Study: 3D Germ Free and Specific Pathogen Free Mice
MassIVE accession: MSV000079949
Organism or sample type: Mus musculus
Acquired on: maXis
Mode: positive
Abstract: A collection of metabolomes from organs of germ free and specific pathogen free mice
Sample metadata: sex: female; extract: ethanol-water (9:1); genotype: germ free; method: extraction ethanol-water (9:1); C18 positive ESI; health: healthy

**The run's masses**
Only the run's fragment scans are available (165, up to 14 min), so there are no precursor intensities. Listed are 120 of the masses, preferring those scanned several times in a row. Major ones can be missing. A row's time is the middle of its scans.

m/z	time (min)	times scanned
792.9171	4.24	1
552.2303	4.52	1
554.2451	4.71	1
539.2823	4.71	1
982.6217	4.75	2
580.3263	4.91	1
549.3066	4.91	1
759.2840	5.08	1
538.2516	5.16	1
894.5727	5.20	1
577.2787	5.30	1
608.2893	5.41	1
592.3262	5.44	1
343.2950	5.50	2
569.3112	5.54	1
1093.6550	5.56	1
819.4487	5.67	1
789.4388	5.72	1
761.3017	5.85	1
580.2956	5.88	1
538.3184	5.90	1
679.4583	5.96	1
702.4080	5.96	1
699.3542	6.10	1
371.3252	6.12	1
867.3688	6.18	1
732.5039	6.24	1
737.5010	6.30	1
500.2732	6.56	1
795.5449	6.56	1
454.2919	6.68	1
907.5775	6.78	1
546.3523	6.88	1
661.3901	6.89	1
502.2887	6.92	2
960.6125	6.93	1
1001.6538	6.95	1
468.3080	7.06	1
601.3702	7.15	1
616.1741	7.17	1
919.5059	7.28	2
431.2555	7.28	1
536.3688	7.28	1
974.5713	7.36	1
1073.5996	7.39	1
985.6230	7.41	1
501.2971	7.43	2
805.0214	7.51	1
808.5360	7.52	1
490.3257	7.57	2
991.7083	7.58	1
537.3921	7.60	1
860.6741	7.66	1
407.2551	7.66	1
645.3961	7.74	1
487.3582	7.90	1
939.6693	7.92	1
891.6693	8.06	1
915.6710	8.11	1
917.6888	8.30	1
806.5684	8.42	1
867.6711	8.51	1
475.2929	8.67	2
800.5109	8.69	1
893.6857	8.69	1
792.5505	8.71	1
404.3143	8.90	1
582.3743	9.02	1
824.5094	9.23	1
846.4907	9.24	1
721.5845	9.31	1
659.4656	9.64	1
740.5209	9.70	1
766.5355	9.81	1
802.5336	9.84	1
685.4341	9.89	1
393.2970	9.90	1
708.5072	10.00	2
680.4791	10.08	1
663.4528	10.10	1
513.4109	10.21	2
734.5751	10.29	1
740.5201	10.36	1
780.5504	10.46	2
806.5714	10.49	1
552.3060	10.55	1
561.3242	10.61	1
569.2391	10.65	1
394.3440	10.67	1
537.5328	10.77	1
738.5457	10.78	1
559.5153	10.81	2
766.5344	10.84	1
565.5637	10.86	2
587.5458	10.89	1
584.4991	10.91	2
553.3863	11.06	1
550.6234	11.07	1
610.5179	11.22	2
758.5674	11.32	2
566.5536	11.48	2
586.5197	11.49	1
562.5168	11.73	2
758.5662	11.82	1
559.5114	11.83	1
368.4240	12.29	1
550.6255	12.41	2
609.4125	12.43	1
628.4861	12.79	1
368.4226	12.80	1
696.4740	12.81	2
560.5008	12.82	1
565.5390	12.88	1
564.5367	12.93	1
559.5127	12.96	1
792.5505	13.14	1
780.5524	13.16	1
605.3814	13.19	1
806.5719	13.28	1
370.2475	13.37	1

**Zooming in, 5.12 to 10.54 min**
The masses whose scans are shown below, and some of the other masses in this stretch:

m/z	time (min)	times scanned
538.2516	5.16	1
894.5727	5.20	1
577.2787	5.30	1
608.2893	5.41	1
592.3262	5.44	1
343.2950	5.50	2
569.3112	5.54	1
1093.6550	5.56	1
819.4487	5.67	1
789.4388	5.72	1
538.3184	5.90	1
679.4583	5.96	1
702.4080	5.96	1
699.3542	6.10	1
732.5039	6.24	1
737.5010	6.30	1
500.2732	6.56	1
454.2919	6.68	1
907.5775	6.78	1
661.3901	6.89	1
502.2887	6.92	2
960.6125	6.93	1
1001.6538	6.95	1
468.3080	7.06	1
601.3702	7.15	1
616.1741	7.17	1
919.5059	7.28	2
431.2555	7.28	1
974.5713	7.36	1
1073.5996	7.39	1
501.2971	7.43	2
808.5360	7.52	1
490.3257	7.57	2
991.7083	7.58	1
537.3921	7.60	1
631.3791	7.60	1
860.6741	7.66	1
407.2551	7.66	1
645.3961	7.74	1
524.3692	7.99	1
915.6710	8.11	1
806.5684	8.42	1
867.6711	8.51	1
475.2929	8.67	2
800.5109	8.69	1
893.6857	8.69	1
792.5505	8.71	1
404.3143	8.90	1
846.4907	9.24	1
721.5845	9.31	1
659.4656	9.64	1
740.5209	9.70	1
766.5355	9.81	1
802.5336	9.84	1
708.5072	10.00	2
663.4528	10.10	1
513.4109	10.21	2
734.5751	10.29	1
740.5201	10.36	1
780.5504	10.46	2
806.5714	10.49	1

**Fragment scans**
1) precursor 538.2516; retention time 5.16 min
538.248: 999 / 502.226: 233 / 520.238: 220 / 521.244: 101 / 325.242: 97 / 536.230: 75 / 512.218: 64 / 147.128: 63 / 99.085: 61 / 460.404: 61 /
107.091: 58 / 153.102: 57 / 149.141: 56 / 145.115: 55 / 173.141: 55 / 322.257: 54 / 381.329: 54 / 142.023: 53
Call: Best formula C27H33FN7O2P as [M+H]+; not identified further.

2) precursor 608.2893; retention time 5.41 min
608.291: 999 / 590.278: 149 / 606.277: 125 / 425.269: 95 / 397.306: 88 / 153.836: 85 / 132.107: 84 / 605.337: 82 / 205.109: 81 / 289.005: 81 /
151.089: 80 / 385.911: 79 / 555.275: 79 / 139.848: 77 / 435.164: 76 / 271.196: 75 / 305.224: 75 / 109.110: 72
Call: Formula C31H39FN7O3P ([M+H]+), rings plus double bonds: 16. No structure assigned.
Peak formulas, by exact mass: 608.291 precursor; 397.306 C23H37N6+

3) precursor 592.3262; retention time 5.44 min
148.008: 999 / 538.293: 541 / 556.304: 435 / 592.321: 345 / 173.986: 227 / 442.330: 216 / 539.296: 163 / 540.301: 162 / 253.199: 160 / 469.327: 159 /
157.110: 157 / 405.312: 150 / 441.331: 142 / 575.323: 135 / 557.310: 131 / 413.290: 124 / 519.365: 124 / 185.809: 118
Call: Ion formula probably C30H51NNaO7S+. Estimated probability 0.80.
Peak formulas, by exact mass: 592.321 precursor; 575.323 C30H50NNaO6S+•; 540.301 C28H46NO7S+ (C2H5Na lost); 469.327 C28H46NaO4+; 405.312 C27H42NaO+; 253.199 C16H29S+; 173.986 C5H4NO4S+

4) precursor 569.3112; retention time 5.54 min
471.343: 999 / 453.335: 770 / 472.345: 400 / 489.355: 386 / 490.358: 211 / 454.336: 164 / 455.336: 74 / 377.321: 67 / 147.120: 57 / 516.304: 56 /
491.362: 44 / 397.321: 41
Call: Likely formula C28H50O8S ([M+Na]+, ion C28H50NaO8S+). Estimated probability 0.92.
Peak formulas, by exact mass: 489.355 C28H50NaO5+ (SO3 lost); 471.343 C28H48NaO4+ (H2O4S lost); 453.335 C25H50NaO3S+; 147.120 C8H19S+

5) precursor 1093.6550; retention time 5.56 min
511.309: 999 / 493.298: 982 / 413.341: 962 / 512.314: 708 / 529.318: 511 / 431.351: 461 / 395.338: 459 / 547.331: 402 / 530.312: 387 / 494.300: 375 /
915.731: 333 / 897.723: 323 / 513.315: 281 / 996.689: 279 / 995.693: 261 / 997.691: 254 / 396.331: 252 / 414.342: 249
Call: Elutes with scan 4, and together they fit one molecule, C28H50O8S, as [M+Na]+ there and [2M+H]+ here. So this ion is probably C56H101O16S2+.
Peak formulas, by exact mass: 996.689 C56H100O12S+•; 897.723 C53H101O8S+; 431.351 C28H47O3+; 413.341 C28H45O2+

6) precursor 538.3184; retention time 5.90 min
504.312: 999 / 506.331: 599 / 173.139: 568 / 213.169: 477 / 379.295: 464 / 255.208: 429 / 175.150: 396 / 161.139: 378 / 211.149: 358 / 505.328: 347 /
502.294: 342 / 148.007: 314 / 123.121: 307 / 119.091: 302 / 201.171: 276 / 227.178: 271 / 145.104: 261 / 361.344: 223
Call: By mass alone: 173.139 C7H17N4O+, 161.139 C6H17N4O+. No formula scored well. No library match.

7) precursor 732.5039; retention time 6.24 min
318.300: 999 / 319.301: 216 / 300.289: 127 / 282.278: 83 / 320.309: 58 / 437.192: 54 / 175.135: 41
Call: Tentative formulas, best first: C42H70NO9+, score 0.29. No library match.

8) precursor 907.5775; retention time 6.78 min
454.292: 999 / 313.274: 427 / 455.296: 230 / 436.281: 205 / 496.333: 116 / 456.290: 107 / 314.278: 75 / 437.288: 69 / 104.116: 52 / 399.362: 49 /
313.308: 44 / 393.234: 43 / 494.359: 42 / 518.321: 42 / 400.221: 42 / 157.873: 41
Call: Ion formula C42H89N2O14P2+; adduct and structure open. Estimated probability 1.00.
Peak formulas, by exact mass: 494.359 C25H53NO6P+; 436.281 C21H43NO6P+; 399.362 C28H47O+; 313.274 C19H37O3+

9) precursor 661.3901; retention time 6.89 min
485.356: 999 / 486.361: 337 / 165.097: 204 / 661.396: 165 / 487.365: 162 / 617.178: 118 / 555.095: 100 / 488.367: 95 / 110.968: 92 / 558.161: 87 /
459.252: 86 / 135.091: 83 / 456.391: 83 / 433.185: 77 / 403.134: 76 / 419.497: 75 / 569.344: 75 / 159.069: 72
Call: Mass differences fit C6H8O6 to 485.356. By mass alone: 135.091 C8H11N2+. No formula scored well. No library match.

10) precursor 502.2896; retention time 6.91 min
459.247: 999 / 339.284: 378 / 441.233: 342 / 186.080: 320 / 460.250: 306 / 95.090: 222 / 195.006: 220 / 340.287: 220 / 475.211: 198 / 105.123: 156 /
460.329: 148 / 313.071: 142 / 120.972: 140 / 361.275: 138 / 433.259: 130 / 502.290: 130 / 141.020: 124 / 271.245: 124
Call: Ion formula C23H46NNaO7P+; adduct and structure open.

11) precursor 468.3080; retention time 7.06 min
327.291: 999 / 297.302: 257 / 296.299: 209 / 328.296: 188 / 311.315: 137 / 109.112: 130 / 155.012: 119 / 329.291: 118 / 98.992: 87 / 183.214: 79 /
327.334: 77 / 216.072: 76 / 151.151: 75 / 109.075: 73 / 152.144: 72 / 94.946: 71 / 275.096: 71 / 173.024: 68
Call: LPE 17:0, C22H46NO7P, [M+H]+; lysophosphatidylethanolamine by its class-specific fragments.
Peak formulas, by exact mass: 327.291 C20H39O3+; 152.144 C10H18N+

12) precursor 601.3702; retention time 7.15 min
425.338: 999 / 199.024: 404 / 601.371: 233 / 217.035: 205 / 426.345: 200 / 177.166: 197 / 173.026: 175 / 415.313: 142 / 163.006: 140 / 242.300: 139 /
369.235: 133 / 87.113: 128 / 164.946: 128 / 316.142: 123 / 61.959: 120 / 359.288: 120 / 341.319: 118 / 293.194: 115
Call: Ion formula probably C33H54NaO8+. Estimated probability 0.83.
Peak formulas, by exact mass: 601.371 precursor; 426.345 C27H47NaO2+•; 425.338 C27H46NaO2+; 293.194 C14H29O6+; 217.035 C8H9O7+; 199.024 C8H7O6+

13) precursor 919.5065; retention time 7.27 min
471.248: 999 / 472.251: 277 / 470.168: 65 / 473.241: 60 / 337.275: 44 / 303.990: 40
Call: Ion formula probably C44H82NaO14P2+. Another ion of the same compound would help confirm this. Estimated probability 0.67.
Peak formulas, by exact mass: 337.275 C21H37O3+

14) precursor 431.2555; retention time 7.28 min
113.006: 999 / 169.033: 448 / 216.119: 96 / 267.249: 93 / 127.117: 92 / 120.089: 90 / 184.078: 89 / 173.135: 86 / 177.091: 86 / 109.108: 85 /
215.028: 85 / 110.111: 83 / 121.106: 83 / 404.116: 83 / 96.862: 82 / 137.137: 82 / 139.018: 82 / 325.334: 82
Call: No formula scored well. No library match.

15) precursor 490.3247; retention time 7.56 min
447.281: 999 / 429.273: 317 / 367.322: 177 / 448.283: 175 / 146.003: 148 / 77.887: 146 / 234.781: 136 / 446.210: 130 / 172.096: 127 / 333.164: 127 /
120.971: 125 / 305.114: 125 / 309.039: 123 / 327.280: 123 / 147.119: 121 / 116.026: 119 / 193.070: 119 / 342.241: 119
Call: Ion formula probably C23H50NNaO6P+. A better scan would help confirm this.

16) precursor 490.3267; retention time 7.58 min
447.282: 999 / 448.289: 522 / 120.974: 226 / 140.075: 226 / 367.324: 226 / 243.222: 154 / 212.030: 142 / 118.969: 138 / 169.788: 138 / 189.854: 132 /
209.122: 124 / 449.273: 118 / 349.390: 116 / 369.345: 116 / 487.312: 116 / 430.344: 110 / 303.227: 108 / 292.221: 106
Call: Ion formula probably C23H50NNaO6P+. A better scan would help confirm this.

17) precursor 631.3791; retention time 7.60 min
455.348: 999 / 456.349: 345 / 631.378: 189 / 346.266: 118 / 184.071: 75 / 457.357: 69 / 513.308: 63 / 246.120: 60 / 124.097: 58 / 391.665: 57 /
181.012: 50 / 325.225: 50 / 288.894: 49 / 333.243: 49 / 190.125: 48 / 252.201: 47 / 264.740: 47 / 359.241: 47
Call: Ion formula probably C34H56NaO9+. Estimated probability 0.55.
Peak formulas, by exact mass: 631.378 precursor; 513.308 C27H45O9+; 455.348 C28H48NaO3+; 346.266 C26H34+•; 333.243 C21H33O3+; 181.012 C8H5O5+

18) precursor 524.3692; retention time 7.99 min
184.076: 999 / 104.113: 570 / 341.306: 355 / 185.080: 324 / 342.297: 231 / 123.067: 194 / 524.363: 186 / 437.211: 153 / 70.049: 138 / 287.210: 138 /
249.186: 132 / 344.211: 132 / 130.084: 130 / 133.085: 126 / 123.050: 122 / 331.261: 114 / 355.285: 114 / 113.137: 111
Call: Ion formula probably C26H55NO7P+.

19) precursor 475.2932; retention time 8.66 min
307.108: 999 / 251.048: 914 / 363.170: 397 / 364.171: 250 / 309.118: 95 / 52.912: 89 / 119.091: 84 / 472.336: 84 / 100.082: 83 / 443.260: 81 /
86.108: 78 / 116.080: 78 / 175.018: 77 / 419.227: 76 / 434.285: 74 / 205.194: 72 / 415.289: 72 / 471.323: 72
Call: Ion formula probably C28H44O4P+. A better scan would help confirm this. Estimated probability 0.87.
Peak formulas, by exact mass: 363.170 C20H28O4P+; 307.108 C16H20O4P+; 205.194 C15H25+
Candidates for C28H43O4P [M+H]+, with the chance of each: bis(4-tert-butylphenyl) 2-ethylhexyl phosphate, CCCCC(CC)COP(=O)(Oc1ccc(C(C)(C)C)cc1)Oc1ccc(C(C)(C)C)cc1 (0.24); CC(C)(C)CC(C)(C)c1ccc(OP(=O)(O)Oc2ccc(C(C)(C)CC(C)(C)C)cc2)cc1 (0.19); bis(4-octylphenyl) hydrogen phosphate, CCCCCCCCc1ccc(OP(=O)(O)Oc2ccc(CCCCCCCC)cc2)cc1 (0.04); 2-hexyldecyl diphenyl phosphate, CCCCCCCCC(CCCCCC)COP(=O)(Oc1ccccc1)Oc1ccccc1 (0.03); bis(2,4-ditert-butylphenyl) hydrogen phosphate, CC(C)(C)c1ccc(OP(=O)(O)Oc2ccc(C(C)(C)C)cc2C(C)(C)C)c(C(C)(C)C)c1 (0.03); something else (0.47)

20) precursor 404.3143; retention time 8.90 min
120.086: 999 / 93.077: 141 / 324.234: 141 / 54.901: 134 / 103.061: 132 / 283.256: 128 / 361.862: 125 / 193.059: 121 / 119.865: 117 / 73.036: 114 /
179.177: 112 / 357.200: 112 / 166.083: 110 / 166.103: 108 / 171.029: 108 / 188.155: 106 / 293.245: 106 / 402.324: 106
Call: Ion formula C25H42NO3+; adduct and structure open. A better scan would help confirm this. Much of the strong signal is not assigned to this ion.

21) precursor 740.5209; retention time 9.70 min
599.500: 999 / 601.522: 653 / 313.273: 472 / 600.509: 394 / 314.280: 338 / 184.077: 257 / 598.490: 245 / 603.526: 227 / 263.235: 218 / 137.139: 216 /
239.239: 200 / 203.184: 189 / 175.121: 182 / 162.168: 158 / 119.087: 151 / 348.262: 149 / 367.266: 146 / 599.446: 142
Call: Ion formula C41H75NO8P+; adduct and structure open. Estimated probability 0.99.
Peak formulas, by exact mass: 601.522 C39H69O4+; 600.509 C35H71NO4P+; 599.500 C39H67O4+; 599.446 C34H64O6P+; 313.273 C19H37O3+

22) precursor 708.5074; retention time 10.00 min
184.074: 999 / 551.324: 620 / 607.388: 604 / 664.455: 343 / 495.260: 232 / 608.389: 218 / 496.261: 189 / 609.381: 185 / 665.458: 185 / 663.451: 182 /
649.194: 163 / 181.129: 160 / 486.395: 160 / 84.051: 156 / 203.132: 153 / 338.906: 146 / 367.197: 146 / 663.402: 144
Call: Mass differences fit C2H7N to 663.451. No formula scored well. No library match.

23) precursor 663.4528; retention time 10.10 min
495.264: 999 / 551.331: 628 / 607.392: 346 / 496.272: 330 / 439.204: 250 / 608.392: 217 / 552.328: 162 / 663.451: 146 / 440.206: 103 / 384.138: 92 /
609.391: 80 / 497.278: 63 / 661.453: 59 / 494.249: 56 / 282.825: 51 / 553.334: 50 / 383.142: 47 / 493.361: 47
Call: C42H63O4P, [M+H]+: Tris(2,4-di-tert-butylphenyl)phosphate or an isomer (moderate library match). CC(C)(C)c1ccc(OP(=O)(Oc2ccc(C(C)(C)C)cc2C(C)(C)C)Oc2ccc(C(C)(C)C)cc2C(C)(C)C)c(C(C)(C)C)c1.
Peak formulas, by exact mass: 663.451 precursor; 607.392 C38H56O4P+ (C4H8 lost); 551.331 C34H48O4P+; 497.278 C30H42O4P+; 496.272 C30H41O4P+•; 495.264 C30H40O4P+; 439.204 C26H32O4P+; 383.142 C22H24O4P+

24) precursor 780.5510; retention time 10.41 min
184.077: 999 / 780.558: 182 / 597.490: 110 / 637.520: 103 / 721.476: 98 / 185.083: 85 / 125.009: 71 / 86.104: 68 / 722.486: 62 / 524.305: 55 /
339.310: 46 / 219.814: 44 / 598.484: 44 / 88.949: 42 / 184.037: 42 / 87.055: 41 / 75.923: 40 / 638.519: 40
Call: Probably PC 36:5, C44H78NO8P, as [M+H]+. Estimated probability 0.82.
Peak formulas, by exact mass: 780.558 precursor; 184.077 C12H10NO+; 184.037 C4H11NO5P+

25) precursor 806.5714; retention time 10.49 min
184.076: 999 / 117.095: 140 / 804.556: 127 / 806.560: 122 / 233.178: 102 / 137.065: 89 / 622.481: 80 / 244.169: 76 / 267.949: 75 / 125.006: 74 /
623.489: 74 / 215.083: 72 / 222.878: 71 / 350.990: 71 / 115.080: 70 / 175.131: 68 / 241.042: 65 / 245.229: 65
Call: Probably PC 38:6, C46H80NO8P, as [M+H]+. Estimated probability 0.75.
Peak formulas, by exact mass: 244.169 C16H22NO+; 233.178 C15H23NO+•; 215.083 C10H16O3P+; 184.076 C12H10NO+

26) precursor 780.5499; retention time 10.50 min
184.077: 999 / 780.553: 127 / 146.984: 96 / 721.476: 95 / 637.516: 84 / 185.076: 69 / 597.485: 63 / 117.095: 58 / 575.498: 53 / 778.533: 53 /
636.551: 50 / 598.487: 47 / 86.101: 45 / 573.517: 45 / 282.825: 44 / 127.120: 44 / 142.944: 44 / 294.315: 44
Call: Likely formula C44H78NO8P ([M+H]+, ion C44H79NO8P+). Estimated probability 0.84.
Peak formulas, by exact mass: 780.553 precursor; 636.551 C39H75NO3P+; 294.315 C20H40N+; 184.077 C12H10NO+; 146.984 C4H4O4P+

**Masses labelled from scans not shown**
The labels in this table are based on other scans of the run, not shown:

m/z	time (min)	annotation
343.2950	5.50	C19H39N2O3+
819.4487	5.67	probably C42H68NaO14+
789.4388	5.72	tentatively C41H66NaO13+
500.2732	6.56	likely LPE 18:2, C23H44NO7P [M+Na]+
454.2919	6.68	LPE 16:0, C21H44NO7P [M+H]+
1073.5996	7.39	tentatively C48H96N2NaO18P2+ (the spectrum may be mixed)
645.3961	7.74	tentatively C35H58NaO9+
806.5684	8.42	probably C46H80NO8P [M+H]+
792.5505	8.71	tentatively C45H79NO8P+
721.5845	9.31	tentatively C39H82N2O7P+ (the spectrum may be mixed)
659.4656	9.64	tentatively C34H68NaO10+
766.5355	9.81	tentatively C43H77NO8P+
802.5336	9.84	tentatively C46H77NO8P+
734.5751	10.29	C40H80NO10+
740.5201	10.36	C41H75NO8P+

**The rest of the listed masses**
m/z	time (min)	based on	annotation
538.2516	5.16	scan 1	probably C27H33FN7O2P [M+H]+
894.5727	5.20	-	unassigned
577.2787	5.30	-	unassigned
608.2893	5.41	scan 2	probably C31H39FN7O3P [M+H]+
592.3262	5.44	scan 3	tentatively C30H51NNaO7S+
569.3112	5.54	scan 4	probably C28H50O8S [M+Na]+
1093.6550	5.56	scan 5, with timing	probably [2M+H]+ of the molecule that gives 569.3112 (C28H50O8S)
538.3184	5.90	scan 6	unassigned
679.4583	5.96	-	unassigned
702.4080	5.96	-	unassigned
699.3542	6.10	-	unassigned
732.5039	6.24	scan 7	unassigned
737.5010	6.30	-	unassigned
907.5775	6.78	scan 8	C42H89N2O14P2+
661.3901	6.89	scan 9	unassigned
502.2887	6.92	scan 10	probably C23H46NNaO7P+
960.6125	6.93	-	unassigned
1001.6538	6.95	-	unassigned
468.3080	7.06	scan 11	LPE 17:0, C22H46NO7P [M+H]+
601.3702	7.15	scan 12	tentatively C33H54NaO8+
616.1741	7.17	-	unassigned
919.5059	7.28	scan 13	tentatively C44H82NaO14P2+
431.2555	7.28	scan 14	unassigned
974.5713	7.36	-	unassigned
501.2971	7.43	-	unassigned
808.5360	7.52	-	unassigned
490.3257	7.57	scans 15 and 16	tentatively C23H50NNaO6P+
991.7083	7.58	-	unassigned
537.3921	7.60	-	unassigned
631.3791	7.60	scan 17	tentatively C34H56NaO9+
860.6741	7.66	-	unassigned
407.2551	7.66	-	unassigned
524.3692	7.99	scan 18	tentatively C26H55NO7P+
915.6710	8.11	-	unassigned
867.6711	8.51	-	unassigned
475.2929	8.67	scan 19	tentatively C28H44O4P+
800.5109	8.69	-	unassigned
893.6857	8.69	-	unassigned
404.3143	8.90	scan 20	probably C25H42NO3+ (the spectrum may be mixed)
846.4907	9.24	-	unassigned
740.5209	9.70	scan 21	C41H75NO8P+
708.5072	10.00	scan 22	unassigned
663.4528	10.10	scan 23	tentatively Tris(2,4-di-tert-butylphenyl)phosphate or an isomer, C42H63O4P [M+H]+, usually a lab contaminant
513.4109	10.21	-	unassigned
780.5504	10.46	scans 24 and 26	likely PC 36:5, C44H78NO8P [M+H]+
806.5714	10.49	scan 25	likely PC 38:6, C46H80NO8P [M+H]+

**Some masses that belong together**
- At 5.54 min, 2 masses probably come from one molecule, C28H50O8S: 569.3112 [M+Na]+ and 1093.6550 [2M+H]+.